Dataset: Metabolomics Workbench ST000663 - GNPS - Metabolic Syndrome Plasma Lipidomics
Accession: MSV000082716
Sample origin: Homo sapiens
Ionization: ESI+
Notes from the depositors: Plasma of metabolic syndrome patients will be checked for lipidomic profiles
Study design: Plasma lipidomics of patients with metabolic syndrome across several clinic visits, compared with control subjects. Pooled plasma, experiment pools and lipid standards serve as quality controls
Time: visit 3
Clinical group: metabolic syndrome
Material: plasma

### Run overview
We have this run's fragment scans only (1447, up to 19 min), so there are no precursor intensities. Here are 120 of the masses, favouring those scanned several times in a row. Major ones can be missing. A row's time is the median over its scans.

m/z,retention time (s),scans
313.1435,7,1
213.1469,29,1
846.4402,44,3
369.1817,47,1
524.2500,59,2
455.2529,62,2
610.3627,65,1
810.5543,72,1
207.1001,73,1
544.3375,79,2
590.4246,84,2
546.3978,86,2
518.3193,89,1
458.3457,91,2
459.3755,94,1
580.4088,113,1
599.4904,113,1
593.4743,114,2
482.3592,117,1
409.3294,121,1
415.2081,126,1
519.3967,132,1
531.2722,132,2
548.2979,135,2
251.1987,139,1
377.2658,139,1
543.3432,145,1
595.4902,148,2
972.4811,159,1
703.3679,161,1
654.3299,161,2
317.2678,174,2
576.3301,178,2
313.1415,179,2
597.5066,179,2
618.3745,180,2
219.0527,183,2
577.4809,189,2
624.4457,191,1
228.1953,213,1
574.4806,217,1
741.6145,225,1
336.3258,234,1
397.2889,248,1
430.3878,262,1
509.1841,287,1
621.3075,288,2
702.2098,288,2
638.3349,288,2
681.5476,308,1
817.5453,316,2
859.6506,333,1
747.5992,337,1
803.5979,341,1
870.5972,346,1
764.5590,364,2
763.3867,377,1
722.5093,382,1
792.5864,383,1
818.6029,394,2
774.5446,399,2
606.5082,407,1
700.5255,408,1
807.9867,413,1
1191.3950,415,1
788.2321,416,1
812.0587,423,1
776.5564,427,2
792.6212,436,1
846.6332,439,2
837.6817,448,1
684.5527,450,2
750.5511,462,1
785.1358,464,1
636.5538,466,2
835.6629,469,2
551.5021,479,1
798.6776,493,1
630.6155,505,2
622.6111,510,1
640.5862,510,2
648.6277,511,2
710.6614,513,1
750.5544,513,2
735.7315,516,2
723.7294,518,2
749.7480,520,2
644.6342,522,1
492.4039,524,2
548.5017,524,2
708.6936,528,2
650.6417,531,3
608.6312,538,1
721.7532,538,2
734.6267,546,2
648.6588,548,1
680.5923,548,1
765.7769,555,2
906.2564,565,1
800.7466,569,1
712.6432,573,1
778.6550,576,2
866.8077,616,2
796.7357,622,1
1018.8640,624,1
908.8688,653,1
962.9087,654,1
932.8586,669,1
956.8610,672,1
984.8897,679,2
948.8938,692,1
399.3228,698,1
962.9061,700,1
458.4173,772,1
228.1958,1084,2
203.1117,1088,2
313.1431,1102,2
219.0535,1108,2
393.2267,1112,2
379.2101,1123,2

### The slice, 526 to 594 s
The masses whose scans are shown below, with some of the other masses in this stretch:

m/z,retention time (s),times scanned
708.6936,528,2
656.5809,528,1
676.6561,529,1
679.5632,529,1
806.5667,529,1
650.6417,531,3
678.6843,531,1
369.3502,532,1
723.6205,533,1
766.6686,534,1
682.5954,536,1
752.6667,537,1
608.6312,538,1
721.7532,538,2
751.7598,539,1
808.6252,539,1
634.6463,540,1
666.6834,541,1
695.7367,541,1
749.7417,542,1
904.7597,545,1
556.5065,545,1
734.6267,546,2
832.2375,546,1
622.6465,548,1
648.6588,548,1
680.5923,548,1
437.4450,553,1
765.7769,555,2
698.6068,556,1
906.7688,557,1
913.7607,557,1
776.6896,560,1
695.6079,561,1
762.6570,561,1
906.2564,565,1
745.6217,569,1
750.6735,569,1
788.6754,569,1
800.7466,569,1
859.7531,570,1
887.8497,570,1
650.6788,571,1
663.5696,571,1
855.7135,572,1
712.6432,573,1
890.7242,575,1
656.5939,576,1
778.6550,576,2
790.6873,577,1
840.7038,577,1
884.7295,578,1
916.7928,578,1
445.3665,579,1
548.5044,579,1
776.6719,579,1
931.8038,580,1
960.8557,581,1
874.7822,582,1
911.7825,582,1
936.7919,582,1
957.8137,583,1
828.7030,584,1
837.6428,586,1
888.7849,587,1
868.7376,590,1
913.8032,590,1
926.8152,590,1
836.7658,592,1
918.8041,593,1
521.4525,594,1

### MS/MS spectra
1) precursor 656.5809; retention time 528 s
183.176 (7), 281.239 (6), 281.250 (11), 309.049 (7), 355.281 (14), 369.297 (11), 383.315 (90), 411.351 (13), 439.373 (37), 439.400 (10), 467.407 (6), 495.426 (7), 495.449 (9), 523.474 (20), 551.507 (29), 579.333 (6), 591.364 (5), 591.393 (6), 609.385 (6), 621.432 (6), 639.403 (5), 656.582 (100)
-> Ion formula C39H78NO6+; adduct and structure open. A better scan would help confirm this. Estimated probability 0.97.
Peak formulas, by exact mass:
- 656.582 precursor
- 551.507 C38H65NO+•
- 467.407 C29H55O4+
- 383.315 C23H43O4+

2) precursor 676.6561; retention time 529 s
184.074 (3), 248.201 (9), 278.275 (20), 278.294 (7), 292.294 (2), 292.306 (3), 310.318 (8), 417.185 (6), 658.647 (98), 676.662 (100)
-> Ion formula probably C44H86NO3+. Estimated probability 0.81. Likely class: Sphingolipids.
Peak formulas, by exact mass:
- 676.662 precursor
- 658.647 C44H84NO2+ (loss of H2O)
- 248.201 C16H26NO+

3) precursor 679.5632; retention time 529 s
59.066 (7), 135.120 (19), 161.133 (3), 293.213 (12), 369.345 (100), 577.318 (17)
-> Ion formula probably C45H75O4+. A better scan would help confirm this.

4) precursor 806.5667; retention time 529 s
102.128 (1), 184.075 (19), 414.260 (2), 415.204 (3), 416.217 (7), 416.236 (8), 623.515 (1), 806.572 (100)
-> C46H81NO8P+; most likely C46H80NO8P as [M+H]+. No structure assigned. Estimated probability 0.81.
Peak formulas, by exact mass:
- 806.572 precursor
- 416.217 C20H35NO6P+
- 414.260 C18H41NO7P+
- 184.075 C12H10NO+
- 102.128 C6H16N+

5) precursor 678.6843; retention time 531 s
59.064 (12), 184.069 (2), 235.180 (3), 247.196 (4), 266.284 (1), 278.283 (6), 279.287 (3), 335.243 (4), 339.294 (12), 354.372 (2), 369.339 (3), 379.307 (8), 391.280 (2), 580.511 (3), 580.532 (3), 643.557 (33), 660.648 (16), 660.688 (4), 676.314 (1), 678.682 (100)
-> Likely inorganic or metal-containing ion. A better scan would help confirm this. Estimated probability 0.78.

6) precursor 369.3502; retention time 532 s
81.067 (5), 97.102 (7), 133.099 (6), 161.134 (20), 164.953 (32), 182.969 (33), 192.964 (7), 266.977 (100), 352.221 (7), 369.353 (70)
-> Ion formula probably C27H45+. A better scan would help confirm this.

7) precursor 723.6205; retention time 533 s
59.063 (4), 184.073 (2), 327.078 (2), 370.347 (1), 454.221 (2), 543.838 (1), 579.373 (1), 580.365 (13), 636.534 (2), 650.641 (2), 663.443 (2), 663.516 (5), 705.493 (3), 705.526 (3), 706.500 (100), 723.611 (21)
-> Ion formula probably C43H83N2O6+. Another ion of the same compound would help confirm this. Some main peaks are unassigned, so the spectrum may be mixed.

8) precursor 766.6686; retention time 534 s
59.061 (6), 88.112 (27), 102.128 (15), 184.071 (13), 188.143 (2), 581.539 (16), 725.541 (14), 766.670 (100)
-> Fragments with one fitting formula: 102.128 C6H16N+, 88.112 C5H14N+.

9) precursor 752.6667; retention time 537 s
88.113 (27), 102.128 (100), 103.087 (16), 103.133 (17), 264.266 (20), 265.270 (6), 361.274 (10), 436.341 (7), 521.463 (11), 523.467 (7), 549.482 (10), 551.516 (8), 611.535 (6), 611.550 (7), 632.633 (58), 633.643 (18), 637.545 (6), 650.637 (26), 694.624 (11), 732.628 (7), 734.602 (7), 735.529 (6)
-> Fragments with one fitting formula: 103.087 C4H11N2O+, 102.128 C6H16N+.

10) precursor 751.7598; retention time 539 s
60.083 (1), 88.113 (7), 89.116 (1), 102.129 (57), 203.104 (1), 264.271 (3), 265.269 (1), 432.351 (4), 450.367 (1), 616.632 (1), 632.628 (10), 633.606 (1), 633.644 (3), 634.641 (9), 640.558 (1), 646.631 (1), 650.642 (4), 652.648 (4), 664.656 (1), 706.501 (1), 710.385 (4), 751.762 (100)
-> Candidate ion formulas, none certain: C48H99N2O3+ 0.16. Fragments with one fitting formula: 102.129 C6H16N+, 88.113 C5H14N+.

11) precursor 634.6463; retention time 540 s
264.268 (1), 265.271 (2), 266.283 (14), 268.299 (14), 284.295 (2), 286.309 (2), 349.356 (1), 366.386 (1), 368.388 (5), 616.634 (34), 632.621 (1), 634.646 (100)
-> Ion formula C42H84NO2+; adduct and structure open.

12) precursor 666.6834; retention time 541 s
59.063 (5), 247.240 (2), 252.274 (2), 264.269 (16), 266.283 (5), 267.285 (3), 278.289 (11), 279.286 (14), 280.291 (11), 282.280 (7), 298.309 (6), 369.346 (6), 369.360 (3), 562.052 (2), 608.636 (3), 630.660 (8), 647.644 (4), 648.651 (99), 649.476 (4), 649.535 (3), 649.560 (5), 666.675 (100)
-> Likely inorganic or metal-containing ion. A better scan would help confirm this. Estimated probability 0.72.

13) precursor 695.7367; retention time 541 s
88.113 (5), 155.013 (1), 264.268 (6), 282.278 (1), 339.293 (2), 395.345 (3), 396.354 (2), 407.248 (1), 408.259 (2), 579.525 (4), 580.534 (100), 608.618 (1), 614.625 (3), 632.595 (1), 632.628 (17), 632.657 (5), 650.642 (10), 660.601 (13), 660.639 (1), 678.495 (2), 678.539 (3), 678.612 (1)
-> Likely inorganic or metal-containing ion. Estimated probability 0.80.

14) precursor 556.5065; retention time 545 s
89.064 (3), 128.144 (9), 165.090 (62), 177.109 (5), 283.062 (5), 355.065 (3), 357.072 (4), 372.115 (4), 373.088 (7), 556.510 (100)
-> Candidate ion formulas, none certain: C37H66NO2+ 0.68. If right, neutral C37H65NO2, [M+H]+. If C37H66NO2+: fragments: 165.090 C10H13O2+, 128.144 C8H18N+.

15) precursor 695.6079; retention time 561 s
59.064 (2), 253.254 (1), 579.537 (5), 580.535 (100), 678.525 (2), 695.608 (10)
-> Candidate ion formulas, none certain: C43H84O4P+ 0.11.

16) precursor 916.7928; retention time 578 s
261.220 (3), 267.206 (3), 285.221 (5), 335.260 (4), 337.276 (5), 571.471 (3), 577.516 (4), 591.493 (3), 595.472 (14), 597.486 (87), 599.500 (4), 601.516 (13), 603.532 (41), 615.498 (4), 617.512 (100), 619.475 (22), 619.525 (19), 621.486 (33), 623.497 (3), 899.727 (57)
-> C57H106NO7+; most likely C57H102O7 as [M+NH4]+. No structure assigned.

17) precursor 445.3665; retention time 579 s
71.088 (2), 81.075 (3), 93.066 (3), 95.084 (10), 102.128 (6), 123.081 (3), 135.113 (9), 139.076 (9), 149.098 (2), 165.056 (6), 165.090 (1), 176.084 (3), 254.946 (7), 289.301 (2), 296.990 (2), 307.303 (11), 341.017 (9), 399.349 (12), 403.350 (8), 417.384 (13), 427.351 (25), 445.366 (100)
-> Ion formula probably C29H49O3+. A better scan would help confirm this.

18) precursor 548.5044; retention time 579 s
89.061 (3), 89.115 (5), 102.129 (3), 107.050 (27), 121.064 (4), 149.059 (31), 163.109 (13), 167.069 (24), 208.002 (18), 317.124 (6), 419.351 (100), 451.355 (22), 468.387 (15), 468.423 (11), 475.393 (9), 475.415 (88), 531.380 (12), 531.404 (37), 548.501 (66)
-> Likely Irganox 1076, CCCCCCCCCCCCCCCCCCOC(=O)CCc1cc(C(C)(C)C)c(O)c(C(C)(C)C)c1 or a close isomer (C35H62O3, [M+NH4]+). Estimated probability 0.78.
Chance of each structure for C35H62O3 [M+NH4]+:
- 0.26 Irganox 1076, CCCCCCCCCCCCCCCCCCOC(=O)CCc1cc(C(C)(C)C)c(O)c(C(C)(C)C)c1
- 0.06 octadecyl 3-(2,3-ditert-butyl-4-hydroxyphenyl)propanoate, CCCCCCCCCCCCCCCCCCOC(=O)CCc1ccc(O)c(C(C)(C)C)c1C(C)(C)C
- 0.05 CC(C)CCCCCCCCCCCCCCCOC(=O)CCc1cc(C(C)(C)C)c(O)c(C(C)(C)C)c1
- 0.05 octadecyl 3-(2,6-ditert-butyl-4-hydroxyphenyl)propanoate, CCCCCCCCCCCCCCCCCCOC(=O)CCc1c(C(C)(C)C)cc(O)cc1C(C)(C)C
- 0.04 octadecyl 3-(2,5-ditert-butyl-4-hydroxyphenyl)propanoate, CCCCCCCCCCCCCCCCCCOC(=O)CCc1cc(C(C)(C)C)c(O)cc1C(C)(C)C
- 0.54 something else
Peak formulas, by exact mass:
- 548.501 precursor
- 475.415 C31H55O3+ (loss of C4H11N)
- 468.423 C32H54NO+
- 419.351 C27H47O3+
- 149.059 C9H9O2+
- 107.050 C7H7O+

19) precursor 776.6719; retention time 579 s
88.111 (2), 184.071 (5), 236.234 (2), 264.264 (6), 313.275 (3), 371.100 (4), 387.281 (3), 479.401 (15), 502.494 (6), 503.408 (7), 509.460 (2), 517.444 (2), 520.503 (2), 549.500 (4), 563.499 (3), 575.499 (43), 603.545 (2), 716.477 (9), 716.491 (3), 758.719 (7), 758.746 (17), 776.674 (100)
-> Ion formula C48H90NO6+; adduct and structure open. A better scan would help confirm this.

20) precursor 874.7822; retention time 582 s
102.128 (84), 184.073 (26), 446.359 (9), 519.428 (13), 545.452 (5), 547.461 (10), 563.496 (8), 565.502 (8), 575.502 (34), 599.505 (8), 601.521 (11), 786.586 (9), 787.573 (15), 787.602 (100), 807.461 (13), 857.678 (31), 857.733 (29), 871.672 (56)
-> Ion formula C55H104NO6+; adduct and structure open. A better scan would help confirm this.

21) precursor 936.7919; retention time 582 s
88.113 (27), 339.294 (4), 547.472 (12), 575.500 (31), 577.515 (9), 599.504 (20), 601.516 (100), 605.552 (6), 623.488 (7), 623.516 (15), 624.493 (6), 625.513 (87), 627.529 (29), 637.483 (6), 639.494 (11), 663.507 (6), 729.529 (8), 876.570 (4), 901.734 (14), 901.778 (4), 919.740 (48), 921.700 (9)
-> Ion formula probably C60H106NO6+. A better scan would help confirm this.

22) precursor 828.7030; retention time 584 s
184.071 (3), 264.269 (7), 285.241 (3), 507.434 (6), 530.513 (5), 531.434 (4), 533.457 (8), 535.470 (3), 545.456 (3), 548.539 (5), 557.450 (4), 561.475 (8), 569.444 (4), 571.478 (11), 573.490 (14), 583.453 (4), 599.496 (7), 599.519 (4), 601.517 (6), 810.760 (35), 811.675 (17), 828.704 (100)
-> Ion formula probably C52H94NO6+. Estimated probability 0.87. Likely class: Glycerolipids. A better scan would help confirm this.
Peak formulas, by exact mass:
- 828.704 precursor
- 811.675 C52H91O6+ (loss of NH3)
- 601.517 C39H69O4+
- 573.490 C37H65O4+
- 569.444 C36H59NO4+•
- 561.475 C35H63NO4+•
- 548.539 C36H70NO2+
- 545.456 C35H61O4+
- 535.470 C34H63O4+
- 533.457 C34H61O4+
- 530.513 C32H68NO4+
- 285.241 C17H33O3+
- 264.269 C18H34N+

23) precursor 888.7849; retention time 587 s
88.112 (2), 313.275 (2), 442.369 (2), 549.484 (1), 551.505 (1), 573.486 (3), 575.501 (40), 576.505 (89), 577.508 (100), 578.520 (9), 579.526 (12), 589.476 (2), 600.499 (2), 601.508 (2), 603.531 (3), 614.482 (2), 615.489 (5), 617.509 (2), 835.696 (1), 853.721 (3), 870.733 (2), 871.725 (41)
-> Ion formula probably C56H104NO6+. The selected precursor is its M+2 isotope peak.

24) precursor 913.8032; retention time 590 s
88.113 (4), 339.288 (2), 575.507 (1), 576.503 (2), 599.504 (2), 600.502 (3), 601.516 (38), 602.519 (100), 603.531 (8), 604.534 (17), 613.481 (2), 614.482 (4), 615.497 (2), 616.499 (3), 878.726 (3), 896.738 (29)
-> Ion formula probably C58H106NO6+. The selected precursor is its M+1 isotope peak.

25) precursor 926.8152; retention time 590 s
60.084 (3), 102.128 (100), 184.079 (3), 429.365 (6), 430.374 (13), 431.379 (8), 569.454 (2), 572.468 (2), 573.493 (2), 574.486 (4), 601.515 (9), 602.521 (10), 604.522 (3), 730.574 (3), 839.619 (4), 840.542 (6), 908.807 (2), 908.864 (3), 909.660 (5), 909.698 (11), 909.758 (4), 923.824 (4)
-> Ion formula C59H108NO6+; adduct and structure open. A better scan would help confirm this. Estimated probability 0.95.
Peak formulas, by exact mass:
- 601.515 C39H69O4+

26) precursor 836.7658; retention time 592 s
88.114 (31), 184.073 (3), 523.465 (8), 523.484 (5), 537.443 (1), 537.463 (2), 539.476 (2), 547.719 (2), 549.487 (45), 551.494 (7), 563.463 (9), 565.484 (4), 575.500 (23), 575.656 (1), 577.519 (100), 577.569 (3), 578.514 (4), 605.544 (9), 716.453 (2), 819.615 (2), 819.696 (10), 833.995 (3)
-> C52H102NO6+; most likely C52H98O6 as [M+NH4]+. No structure assigned. A better scan would help confirm this. Estimated probability 0.75.
Peak formulas, by exact mass:
- 577.519 C37H69O4+
- 549.487 C35H65O4+

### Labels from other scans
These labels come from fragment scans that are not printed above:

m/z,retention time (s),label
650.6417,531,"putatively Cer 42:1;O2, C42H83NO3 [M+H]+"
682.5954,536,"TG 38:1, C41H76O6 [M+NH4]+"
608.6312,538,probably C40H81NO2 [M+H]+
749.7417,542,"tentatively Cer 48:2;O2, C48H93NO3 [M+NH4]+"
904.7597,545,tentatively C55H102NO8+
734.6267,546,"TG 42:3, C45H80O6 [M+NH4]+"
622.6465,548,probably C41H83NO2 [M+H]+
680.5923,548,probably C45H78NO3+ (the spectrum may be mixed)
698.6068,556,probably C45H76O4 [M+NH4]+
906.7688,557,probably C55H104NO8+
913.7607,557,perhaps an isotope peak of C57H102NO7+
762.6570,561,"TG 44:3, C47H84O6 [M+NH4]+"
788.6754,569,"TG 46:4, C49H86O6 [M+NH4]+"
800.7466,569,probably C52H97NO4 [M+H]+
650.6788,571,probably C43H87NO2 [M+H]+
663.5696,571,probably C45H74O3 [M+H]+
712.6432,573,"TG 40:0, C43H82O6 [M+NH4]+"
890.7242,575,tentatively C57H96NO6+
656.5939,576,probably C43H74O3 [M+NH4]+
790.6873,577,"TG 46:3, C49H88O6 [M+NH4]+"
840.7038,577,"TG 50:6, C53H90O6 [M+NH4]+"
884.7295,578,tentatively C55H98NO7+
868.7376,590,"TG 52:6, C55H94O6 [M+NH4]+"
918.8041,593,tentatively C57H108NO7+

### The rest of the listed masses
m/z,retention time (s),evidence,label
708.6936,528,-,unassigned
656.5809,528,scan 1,probably C39H78NO6+
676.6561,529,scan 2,tentatively C44H86NO3+
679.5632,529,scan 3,tentatively C45H75O4+
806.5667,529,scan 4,probably C46H80NO8P [M+H]+
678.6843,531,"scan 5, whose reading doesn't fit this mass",unassigned
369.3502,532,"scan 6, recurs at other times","tentatively C27H45+ (perhaps background, or a peak's tail)"
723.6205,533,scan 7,tentatively C43H83N2O6+ (the spectrum may be mixed)
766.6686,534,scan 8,unassigned
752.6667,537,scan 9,unassigned
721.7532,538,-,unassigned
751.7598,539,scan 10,unassigned
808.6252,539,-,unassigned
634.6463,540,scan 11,probably C42H84NO2+
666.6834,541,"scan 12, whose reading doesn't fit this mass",unassigned
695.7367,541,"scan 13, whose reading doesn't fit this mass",unassigned
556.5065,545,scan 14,unassigned
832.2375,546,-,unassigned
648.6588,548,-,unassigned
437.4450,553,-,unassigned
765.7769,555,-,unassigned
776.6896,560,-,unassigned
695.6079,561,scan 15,unassigned
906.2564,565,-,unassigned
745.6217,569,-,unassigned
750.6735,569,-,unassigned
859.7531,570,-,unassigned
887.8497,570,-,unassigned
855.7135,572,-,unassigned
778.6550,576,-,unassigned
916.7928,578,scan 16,probably C57H102O7 [M+NH4]+
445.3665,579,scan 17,tentatively C29H49O3+
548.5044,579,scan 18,"likely Irganox 1076 or an isomer, C35H62O3 [M+NH4]+, usually a lab contaminant"
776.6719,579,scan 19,probably C48H90NO6+
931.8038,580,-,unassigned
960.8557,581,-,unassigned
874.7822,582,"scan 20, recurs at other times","probably C55H104NO6+ (perhaps background, or a peak's tail)"
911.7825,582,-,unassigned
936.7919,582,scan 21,tentatively C60H106NO6+
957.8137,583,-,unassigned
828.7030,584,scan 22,tentatively C52H94NO6+
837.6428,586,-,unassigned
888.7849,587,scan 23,perhaps an isotope peak of C56H104NO6+
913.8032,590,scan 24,perhaps an isotope peak of C58H106NO6+
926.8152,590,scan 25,probably C59H108NO6+
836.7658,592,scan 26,probably C52H98O6 [M+NH4]+
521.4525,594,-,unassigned